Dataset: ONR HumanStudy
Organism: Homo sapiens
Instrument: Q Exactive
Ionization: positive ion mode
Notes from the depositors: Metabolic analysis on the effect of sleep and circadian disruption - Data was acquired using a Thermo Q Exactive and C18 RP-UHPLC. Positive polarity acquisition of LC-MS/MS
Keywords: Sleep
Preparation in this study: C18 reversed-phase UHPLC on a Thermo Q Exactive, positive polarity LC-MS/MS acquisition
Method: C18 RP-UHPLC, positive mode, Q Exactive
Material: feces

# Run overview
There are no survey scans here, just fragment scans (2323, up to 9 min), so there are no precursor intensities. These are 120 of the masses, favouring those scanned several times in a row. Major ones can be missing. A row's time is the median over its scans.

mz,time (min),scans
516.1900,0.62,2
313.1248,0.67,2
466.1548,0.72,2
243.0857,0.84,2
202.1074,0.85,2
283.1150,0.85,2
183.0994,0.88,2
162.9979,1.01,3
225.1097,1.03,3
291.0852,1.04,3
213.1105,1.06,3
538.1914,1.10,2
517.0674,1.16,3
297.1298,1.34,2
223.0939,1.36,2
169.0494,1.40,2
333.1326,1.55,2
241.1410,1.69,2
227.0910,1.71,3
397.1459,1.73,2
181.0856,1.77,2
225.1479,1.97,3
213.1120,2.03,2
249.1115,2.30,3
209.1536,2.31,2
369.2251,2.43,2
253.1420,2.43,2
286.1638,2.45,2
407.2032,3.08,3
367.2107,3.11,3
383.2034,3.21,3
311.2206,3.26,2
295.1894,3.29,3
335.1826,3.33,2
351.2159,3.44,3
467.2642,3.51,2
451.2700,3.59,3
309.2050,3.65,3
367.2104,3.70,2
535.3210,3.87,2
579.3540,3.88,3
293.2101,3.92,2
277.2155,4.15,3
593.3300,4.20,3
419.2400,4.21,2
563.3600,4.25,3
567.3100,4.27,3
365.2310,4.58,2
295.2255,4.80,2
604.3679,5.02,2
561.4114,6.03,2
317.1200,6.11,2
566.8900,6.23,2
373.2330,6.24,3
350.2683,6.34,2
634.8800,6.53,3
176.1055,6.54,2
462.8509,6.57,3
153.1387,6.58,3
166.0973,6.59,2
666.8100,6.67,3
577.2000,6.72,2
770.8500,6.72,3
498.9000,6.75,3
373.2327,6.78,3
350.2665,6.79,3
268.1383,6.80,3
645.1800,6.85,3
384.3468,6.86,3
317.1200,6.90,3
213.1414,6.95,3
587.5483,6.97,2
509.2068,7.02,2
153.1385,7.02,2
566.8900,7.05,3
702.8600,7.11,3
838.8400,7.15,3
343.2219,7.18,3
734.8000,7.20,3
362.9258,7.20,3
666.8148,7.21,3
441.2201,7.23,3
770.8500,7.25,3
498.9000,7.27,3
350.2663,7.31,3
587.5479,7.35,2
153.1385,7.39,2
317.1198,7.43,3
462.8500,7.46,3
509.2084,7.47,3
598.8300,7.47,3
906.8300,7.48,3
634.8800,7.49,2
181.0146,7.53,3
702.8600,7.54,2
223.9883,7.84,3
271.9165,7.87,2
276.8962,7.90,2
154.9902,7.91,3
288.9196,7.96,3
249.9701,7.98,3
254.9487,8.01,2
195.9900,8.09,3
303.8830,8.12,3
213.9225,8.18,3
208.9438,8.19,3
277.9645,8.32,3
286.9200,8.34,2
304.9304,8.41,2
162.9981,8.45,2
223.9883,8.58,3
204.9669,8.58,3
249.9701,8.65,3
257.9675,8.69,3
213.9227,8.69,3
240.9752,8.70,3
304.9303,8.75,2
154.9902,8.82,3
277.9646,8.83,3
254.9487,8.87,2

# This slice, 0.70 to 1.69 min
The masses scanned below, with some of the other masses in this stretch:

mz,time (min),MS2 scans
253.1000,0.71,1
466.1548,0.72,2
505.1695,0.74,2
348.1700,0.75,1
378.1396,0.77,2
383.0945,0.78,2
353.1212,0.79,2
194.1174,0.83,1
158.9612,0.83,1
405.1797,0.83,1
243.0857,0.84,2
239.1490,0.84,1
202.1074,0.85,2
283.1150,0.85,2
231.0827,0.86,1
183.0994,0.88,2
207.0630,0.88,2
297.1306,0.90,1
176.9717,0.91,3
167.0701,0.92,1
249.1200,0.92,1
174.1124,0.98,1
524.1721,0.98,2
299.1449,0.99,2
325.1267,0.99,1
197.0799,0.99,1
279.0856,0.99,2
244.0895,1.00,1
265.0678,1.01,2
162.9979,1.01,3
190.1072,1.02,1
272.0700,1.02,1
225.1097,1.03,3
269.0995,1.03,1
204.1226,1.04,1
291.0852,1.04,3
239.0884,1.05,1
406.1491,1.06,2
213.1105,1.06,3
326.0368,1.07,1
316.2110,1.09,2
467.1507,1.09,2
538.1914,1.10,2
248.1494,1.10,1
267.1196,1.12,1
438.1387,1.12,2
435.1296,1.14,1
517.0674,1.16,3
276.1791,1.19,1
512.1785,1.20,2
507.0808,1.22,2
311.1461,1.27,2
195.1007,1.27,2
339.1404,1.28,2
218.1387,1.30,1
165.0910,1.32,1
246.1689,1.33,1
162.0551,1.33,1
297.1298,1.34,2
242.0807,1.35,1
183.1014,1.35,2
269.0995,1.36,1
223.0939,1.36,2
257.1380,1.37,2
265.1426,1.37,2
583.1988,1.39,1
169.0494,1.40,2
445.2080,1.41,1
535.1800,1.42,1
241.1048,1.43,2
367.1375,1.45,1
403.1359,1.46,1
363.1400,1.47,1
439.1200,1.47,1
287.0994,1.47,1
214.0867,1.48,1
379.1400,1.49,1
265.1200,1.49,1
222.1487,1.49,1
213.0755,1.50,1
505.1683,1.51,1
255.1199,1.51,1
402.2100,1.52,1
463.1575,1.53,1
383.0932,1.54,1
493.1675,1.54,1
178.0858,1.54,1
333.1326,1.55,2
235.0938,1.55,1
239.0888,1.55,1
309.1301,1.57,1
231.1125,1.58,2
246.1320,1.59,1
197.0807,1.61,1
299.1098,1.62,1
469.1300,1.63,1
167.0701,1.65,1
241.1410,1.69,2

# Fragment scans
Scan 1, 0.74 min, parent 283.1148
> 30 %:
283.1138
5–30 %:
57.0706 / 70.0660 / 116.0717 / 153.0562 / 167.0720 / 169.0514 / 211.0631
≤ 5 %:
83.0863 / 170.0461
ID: Fragments with one fitting formula: 116.0717 C5H10NO2+, 83.0863 C6H11+, 70.0660 C4H8N+, 57.0706 C4H9+. Possible markers: 70.0660 (proline immonium).

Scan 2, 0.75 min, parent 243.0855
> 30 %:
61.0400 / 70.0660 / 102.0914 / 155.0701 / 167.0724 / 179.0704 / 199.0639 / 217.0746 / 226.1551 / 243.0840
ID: Mass differences fit CH2O2 + H2O to 179.0704. Fragments with one fitting formula: 70.0660 C4H8N+. Possible markers: 70.0660 (proline immonium).

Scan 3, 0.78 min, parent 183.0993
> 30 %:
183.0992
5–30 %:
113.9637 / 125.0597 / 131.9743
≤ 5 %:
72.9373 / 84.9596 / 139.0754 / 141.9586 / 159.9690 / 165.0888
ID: Likely inorganic or metal-containing ion.

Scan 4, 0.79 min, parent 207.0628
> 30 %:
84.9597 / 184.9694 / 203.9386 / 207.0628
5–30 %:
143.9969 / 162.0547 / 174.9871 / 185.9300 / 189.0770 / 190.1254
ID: Unassigned.

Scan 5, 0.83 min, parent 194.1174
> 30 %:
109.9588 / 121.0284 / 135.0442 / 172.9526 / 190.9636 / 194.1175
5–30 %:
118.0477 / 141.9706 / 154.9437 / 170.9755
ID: Tentative composition C11H16NO2+. Some main peaks are unassigned, so the spectrum may be mixed.

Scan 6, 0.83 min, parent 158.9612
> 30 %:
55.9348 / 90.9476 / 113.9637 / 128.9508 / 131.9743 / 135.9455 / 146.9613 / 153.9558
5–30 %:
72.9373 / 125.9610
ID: Likely inorganic or metal-containing ion.

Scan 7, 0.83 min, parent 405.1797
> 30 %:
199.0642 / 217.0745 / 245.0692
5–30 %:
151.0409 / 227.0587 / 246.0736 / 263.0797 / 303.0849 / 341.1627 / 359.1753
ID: Tentative formulas, best first: C16H29N4O6S+, score 0.08.

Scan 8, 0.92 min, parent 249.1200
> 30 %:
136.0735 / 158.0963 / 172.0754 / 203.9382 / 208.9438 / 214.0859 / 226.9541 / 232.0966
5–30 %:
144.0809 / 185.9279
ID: No confident match or formula.

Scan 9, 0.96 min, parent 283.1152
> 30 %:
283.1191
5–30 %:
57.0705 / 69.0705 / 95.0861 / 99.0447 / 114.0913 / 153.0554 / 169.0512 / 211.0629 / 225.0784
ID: Fragments with one fitting formula: 95.0861 C7H11+, 69.0705 C5H9+, 57.0705 C4H9+.

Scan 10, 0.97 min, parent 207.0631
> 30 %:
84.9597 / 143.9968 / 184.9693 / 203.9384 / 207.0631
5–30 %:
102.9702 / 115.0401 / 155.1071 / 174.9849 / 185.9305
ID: Tentative composition C9H12NaO4+. This scan alone may not settle the call. Some main peaks are unassigned, so the spectrum may be mixed.

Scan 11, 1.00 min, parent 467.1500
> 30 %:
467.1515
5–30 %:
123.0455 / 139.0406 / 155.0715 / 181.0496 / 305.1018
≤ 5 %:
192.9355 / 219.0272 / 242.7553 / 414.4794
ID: Ion C20H28NaO11+, likely [M+Na]+ of C20H28O11; structure open. Another ion of the same compound would help confirm this.
Annotated peaks:
  467.1515 C20H28NaO11+ precursor
  181.0496 C9H9O4+
  155.0715 C8H11O3+
  123.0455 C7H7O2+

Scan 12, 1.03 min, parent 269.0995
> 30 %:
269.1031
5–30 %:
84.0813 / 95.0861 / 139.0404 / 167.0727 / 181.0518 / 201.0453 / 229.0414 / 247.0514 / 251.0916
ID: Fragments with one fitting formula: 95.0861 C7H11+, 84.0813 C5H10N+. Possible markers: 84.0813 (lysine or pipecolate immonium).

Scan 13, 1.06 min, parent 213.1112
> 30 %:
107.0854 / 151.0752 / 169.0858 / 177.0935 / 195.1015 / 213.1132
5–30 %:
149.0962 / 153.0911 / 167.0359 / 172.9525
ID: Ion C11H17O4+, likely [M+H]+ of C11H16O4; structure open. This scan alone may not settle the call.
Annotated peaks:
  213.1132 C11H17O4+ precursor
  195.1015 C11H15O3+ (loss of H2O)
  169.0858 C9H13O3+ (loss of C2H4O)
  153.0911 C9H13O2+ (loss of C2H4O2)
  151.0752 C9H11O2+ (loss of C2H6O2)
  149.0962 C10H13O+ (loss of CH2O2 + H2O)
  107.0854 C8H11+

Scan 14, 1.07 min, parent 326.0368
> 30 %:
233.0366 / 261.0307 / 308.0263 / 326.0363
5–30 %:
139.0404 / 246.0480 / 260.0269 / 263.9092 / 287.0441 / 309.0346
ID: [M+H]+ of C11H11N5O3S2, probably Urothion, CSc1c(C(O)CO)sc2nc3nc(N)[nH]c(=O)c3nc12. Likely class: Pteridines and derivatives.
Annotated peaks:
  326.0363 C11H12N5O3S2+ precursor
  308.0263 C11H10N5O2S2+ (loss of H2O)
  260.0269 C7H10N5O2S2+ (loss of C4H2O)
Structure candidates for C11H11N5O3S2 [M+H]+, most likely first:
  0.74 Urothion, CSc1c(C(O)CO)sc2nc3nc(N)[nH]c(=O)c3nc12
  0.26 none of these

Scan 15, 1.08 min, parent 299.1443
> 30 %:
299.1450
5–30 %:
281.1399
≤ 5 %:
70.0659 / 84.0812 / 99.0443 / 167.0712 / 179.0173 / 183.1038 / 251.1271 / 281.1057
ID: Fragments with one fitting formula: 84.0812 C5H10N+, 70.0659 C4H8N+. Possible markers: 84.0812 (lysine or pipecolate immonium), 70.0659 (proline immonium).

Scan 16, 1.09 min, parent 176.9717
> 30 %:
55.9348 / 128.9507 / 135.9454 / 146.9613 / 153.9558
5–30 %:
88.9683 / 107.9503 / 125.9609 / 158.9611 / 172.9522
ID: Likely inorganic or metal-containing ion.

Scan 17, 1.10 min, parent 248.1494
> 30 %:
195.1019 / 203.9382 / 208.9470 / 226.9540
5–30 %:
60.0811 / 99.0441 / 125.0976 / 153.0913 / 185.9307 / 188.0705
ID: Ion C11H22NO5+, likely [M+NH4]+ of C11H18O5; structure open. Some main peaks are unassigned, so the spectrum may be mixed.

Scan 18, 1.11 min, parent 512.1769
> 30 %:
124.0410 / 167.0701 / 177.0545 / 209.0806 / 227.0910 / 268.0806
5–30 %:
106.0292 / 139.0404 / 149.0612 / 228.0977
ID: Ion C23H30NO12+, likely [M+H]+ of C23H29NO12; structure open. This scan alone may not settle the call.
Annotated peaks:
  268.0806 C12H14NO6+
  227.0910 C11H15O5+
  209.0806 C11H13O4+
  177.0545 C10H9O3+
  167.0701 C9H11O3+
  139.0404 C7H7O3+
  106.0292 C6H4NO+

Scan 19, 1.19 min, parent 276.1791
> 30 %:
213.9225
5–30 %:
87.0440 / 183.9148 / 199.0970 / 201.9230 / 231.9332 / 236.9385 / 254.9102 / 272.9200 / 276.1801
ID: Fragments with one fitting formula: 87.0440 C4H7O2+.

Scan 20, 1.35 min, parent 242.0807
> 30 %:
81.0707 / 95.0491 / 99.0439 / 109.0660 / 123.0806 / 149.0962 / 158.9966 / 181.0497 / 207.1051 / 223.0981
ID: Fragments with one fitting formula: 109.0660 C7H9O+, 81.0707 C6H9+.

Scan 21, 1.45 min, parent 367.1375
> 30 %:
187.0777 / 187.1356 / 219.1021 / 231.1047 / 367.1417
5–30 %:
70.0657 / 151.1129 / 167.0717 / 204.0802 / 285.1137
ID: Fragments with one fitting formula: 151.1129 C10H15O+, 70.0657 C4H8N+. Possible markers: 70.0657 (proline immonium).

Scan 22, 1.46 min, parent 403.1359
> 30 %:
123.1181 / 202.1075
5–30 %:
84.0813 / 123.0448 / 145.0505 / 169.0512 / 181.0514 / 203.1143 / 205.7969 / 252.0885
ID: Tentative formulas, best first: C16H23N2O10+, score 0.10. Fragments with one fitting formula: 123.1181 C9H15+, 84.0813 C5H10N+. Possible markers: 84.0813 (lysine or pipecolate immonium).

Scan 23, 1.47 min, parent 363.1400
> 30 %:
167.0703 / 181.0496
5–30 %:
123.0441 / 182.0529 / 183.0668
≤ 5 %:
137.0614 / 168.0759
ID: Tentative composition C19H23O7+.
Annotated peaks:
  183.0668 C9H11O4+
  181.0496 C9H9O4+
  167.0703 C9H11O3+
  123.0441 C7H7O2+

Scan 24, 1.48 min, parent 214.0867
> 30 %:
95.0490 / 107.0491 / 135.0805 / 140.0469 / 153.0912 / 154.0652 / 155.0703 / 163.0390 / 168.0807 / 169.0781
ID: Tentative composition C13H12NO2+. Another ion of the same compound would help confirm this.

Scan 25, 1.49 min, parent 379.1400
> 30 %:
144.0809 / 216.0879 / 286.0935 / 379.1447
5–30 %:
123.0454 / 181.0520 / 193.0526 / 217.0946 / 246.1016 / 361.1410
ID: Tentative formulas, best first: C20H19N4O4+, score 0.14. Fragments with one fitting formula: 144.0809 C10H10N+.

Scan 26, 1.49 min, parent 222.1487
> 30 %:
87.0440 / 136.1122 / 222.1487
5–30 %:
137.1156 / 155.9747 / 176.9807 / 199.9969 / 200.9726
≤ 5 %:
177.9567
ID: Ion formula C13H20NO2+; adduct and structure open.
Annotated peaks:
  222.1487 C13H20NO2+ precursor
  136.1122 C9H14N+ (loss of C4H6O2)
  87.0440 C4H7O2+

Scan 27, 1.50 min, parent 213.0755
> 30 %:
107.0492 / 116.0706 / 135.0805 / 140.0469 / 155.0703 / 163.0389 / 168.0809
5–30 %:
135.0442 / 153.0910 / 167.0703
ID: [M+H]+ of C10H12O5; best candidate, uncertain: Danielone, COc1cc(C(=O)CO)cc(OC)c1O.
Annotated peaks:
  167.0703 C9H11O3+ (loss of CH2O2)
  163.0389 C9H7O3+
  155.0703 C8H11O3+ (loss of C2H2O2)
  135.0805 C9H11O+ (loss of CH2O4)
  135.0442 C8H7O2+ (loss of C2H6O3)
  107.0492 C7H7O+
Structure candidates for C10H12O5 [M+H]+, most likely first:
  0.63 Danielone, COc1cc(C(=O)CO)cc(OC)c1O
  0.37 none of these

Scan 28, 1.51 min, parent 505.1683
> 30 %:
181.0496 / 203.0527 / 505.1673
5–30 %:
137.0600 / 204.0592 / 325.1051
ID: [M+Na]+ of C23H30O11; a weak lead is Hovetrichoside A, COc1cc(C(CO)C(OC2OC(CO)C(O)C(O)C2O)c2ccc(O)c(OC)c2)ccc1O or something close to it.
Annotated peaks:
  505.1673 C23H30NaO11+ precursor
  325.1051 C17H18NaO5+
  203.0527 C6H12NaO6+
  181.0496 C9H9O4+
  137.0600 C8H9O2+

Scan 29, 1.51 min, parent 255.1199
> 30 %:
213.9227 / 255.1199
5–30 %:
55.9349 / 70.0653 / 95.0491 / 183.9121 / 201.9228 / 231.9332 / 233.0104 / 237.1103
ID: Mass differences fit H2O to 237.1103. Fragments with one fitting formula: 70.0653 C4H8N+.

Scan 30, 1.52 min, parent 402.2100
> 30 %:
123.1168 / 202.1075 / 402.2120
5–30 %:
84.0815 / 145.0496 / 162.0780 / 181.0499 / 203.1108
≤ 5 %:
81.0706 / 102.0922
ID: Ion C19H32NO8+, likely [M+H]+ of C19H31NO8; structure open.
Annotated peaks:
  402.2120 C19H32NO8+ precursor
  202.1075 C9H16NO4+
  181.0499 C9H9O4+
  145.0496 C6H9O4+
  123.1168 C9H15+
  102.0922 C5H12NO+
  84.0815 C5H10N+
  81.0706 C6H9+
Structure candidates for C19H31NO8 [M+H]+, most likely first:
  0.22 CC1(C)CC(OC(=O)CCC(=O)O)CC(C)(C)N1CCOC(=O)CCC(=O)O (in silico)
  0.78 none of these

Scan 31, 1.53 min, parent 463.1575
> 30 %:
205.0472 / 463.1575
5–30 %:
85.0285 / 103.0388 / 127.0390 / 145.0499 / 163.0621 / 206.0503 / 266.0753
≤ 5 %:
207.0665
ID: Ion C21H28NaO10+, likely [M+Na]+ of C21H28O10; structure open. This scan alone may not settle the call.
Annotated peaks:
  463.1575 C21H28NaO10+ precursor
  207.0665 C11H11O4+
  205.0472 C9H10NaO4+
  145.0499 C6H9O4+
  127.0390 C6H7O3+
  103.0388 C4H7O3+
  85.0285 C4H5O2+
Structure candidates for C21H28O10 [M+Na]+, most likely first:
  0.17 COc1cc(C(O)C(CO)Oc2c(OC)cc(C(O)C(O)CO)cc2OC)ccc1O
  0.83 none of these

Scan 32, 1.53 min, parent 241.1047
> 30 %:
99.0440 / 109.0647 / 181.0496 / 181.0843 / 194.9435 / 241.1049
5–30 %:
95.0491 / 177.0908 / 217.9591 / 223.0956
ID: Tentative composition C12H17O5+.
Annotated peaks:
  241.1049 C12H17O5+ precursor
  223.0956 C12H15O4+ (loss of H2O)
  181.0843 C10H13O3+ (loss of C2H4O2)
  181.0496 C9H9O4+ (loss of C3H8O)
  177.0908 C11H13O2+ (loss of CH2O2 + H2O)
  109.0647 C7H9O+
  99.0440 C5H7O2+
  95.0491 C6H7O+

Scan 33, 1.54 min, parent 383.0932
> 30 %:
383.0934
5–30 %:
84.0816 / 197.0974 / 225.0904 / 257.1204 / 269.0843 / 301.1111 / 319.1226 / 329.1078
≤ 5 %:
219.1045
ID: Fragments with one fitting formula: 84.0816 C5H10N+. Possible markers: 84.0816 (lysine or pipecolate immonium).

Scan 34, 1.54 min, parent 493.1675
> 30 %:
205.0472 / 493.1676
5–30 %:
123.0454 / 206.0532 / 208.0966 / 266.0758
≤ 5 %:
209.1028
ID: Ion C22H30NaO11+, likely [M+Na]+ of C22H30O11; structure open. This scan alone may not settle the call.
Annotated peaks:
  493.1676 C22H30NaO11+ precursor
  205.0472 C9H10NaO4+
  123.0454 C7H7O2+
Structure candidates for C22H30O11 [M+Na]+, most likely first:
  0.16 COc1cc(C(O)C(CO)Oc2c(OC)cc(C(O)C(O)CO)cc2OC)cc(OC)c1O (in silico)
  0.84 none of these

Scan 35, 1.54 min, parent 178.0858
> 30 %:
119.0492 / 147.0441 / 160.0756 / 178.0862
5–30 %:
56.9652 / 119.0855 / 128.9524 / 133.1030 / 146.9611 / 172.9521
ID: Ion C10H12NO2+, likely [M+H]+ of C10H11NO2; structure open. This scan alone may not settle the call.
Annotated peaks:
  178.0862 C10H12NO2+ precursor
  160.0756 C10H10NO+ (loss of H2O)
  147.0441 C9H7O2+ (loss of CH5N)
  119.0855 C9H11+ (loss of CHNO2)
  119.0492 C8H7O+ (loss of C2H5NO)

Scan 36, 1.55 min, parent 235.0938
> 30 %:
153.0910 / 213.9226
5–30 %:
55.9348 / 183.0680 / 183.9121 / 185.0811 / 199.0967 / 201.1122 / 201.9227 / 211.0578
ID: Ion formula C13H15O4+; adduct and structure open. May be an in-source fragment. Some main peaks are unassigned, so the spectrum may be mixed.

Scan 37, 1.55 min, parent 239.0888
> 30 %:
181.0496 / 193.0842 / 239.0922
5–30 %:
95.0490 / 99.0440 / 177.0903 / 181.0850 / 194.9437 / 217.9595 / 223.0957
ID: Mass differences fit CH2O2 to 193.0842.

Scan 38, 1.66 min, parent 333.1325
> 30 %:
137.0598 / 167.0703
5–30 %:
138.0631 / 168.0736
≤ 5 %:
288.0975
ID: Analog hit: Epiafzelechin Trimethyl Ether | COc1ccc(C2Oc3cc(OC)cc(OC)c3CC2O)cc1 | [M+H]+ | delta +15.9949 | +O. (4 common, 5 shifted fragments) Ion C18H21O6+, neutral C18H20O6. Likely change: an extra oxygen (hydroxylated or oxidized form). The formula is firmer than the structure.
Annotated peaks:
  167.0703 C9H11O3+
  137.0598 C8H9O2+

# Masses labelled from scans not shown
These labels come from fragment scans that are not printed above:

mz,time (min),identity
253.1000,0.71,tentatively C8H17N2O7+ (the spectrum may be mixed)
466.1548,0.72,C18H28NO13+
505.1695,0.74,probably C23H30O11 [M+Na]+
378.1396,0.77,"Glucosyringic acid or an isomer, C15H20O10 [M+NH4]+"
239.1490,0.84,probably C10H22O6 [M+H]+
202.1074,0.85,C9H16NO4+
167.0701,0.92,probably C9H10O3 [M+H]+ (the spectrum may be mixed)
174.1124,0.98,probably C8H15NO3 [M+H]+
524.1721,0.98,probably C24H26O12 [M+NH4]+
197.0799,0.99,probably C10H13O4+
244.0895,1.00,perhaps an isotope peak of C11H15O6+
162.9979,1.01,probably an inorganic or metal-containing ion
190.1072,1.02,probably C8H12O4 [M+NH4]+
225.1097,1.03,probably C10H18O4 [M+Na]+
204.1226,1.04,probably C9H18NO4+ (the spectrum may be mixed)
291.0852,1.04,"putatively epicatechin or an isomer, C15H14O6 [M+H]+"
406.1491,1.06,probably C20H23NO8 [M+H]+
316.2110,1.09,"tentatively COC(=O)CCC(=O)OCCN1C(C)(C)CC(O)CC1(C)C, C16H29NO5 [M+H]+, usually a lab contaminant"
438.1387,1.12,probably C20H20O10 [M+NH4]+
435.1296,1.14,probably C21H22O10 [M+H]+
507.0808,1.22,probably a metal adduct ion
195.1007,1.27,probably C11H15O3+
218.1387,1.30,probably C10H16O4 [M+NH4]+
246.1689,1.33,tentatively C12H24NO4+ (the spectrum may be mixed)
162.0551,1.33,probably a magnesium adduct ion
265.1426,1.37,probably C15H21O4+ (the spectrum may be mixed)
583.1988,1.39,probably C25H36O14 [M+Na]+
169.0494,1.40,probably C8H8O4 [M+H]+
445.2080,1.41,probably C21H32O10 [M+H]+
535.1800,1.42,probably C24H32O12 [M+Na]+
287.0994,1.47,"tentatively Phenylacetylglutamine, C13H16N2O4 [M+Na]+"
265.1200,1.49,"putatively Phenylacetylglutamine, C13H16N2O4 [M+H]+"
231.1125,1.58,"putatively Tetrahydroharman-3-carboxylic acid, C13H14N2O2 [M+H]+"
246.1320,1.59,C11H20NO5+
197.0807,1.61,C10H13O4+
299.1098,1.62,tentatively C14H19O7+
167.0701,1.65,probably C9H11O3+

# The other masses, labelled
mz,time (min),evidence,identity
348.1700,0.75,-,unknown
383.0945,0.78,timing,probably [M+Na]+ of the molecule that gives 378.1396 (Glucosyringic acid or an isomer)
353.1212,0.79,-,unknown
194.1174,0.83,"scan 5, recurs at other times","tentatively C11H16NO2+ (the spectrum may be mixed) (perhaps background, or a peak's tail)"
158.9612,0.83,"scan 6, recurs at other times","probably an inorganic or metal-containing ion (perhaps background, or a peak's tail)"
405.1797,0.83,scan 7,unknown
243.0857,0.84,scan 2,unknown
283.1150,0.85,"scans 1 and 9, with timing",probably [M+2Na-H]+ of the molecule that gives 239.1490 (C10H22O6)
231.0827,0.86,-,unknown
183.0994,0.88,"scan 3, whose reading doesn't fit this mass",unknown
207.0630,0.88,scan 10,tentatively C9H12NaO4+ (the spectrum may be mixed)
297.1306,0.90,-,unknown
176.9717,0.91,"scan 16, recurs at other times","probably an inorganic or metal-containing ion (perhaps background, or a peak's tail)"
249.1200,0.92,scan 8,unknown
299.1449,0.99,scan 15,unknown
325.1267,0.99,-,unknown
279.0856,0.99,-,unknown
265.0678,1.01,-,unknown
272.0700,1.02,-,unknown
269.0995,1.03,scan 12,unknown
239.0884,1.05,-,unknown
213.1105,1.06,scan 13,probably C11H16O4 [M+H]+
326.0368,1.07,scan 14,"likely Urothion, C11H11N5O3S2 [M+H]+"
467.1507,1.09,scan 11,probably C20H28O11 [M+Na]+
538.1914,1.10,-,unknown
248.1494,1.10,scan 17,probably C11H18O5 [M+NH4]+ (the spectrum may be mixed)
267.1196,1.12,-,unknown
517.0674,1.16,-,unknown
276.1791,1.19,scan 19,unknown
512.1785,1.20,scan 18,probably C23H29NO12 [M+H]+
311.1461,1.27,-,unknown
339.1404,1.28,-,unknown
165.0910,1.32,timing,probably [M+H-2H2O]+ of the molecule that gives 218.1387 (C10H16O4)
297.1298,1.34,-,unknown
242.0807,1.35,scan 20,unknown
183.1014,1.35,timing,probably [M+H-H2O]+ of the molecule that gives 218.1387 (C10H16O4)
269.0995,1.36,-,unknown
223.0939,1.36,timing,probably [M+Na]+ of the molecule that gives 218.1387 (C10H16O4)
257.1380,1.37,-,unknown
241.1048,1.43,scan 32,tentatively C12H17O5+
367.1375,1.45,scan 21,unknown
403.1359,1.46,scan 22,unknown
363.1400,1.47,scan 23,tentatively C19H23O7+
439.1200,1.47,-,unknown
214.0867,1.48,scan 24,tentatively C13H12NO2+
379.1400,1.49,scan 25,unknown
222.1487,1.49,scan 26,C13H20NO2+
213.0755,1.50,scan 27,"tentatively Danielone, C10H12O5 [M+H]+"
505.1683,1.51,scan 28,"tentatively Hovetrichoside A or an isomer, C23H30O11 [M+Na]+"
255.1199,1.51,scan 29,unknown
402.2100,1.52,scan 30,probably C19H31NO8 [M+H]+
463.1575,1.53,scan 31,probably C21H28O10 [M+Na]+
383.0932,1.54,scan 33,unknown
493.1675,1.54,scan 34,probably C22H30O11 [M+Na]+
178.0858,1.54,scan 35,probably C10H11NO2 [M+H]+
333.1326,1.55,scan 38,probably C18H20O6 [M+H]+
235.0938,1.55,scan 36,probably C13H15O4+ (the spectrum may be mixed)
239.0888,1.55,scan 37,unknown
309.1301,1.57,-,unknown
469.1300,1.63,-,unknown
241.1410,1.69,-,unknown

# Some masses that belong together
- At 0.77 min, 2 masses probably come from one molecule, Glucosyringic acid or an isomer (C15H20O10): 378.1396 [M+NH4]+ and 383.0945 [M+Na]+.
- At 0.84 min, 2 masses probably come from one molecule, C10H22O6: 239.1490 [M+H]+ and 283.1150 [M+2Na-H]+.
- At 1.30 min, 4 masses probably come from one molecule, C10H16O4: 218.1387 [M+NH4]+, 223.0939 [M+Na]+, 183.1014 [M+H-H2O]+ and 165.0910 [M+H-2H2O]+.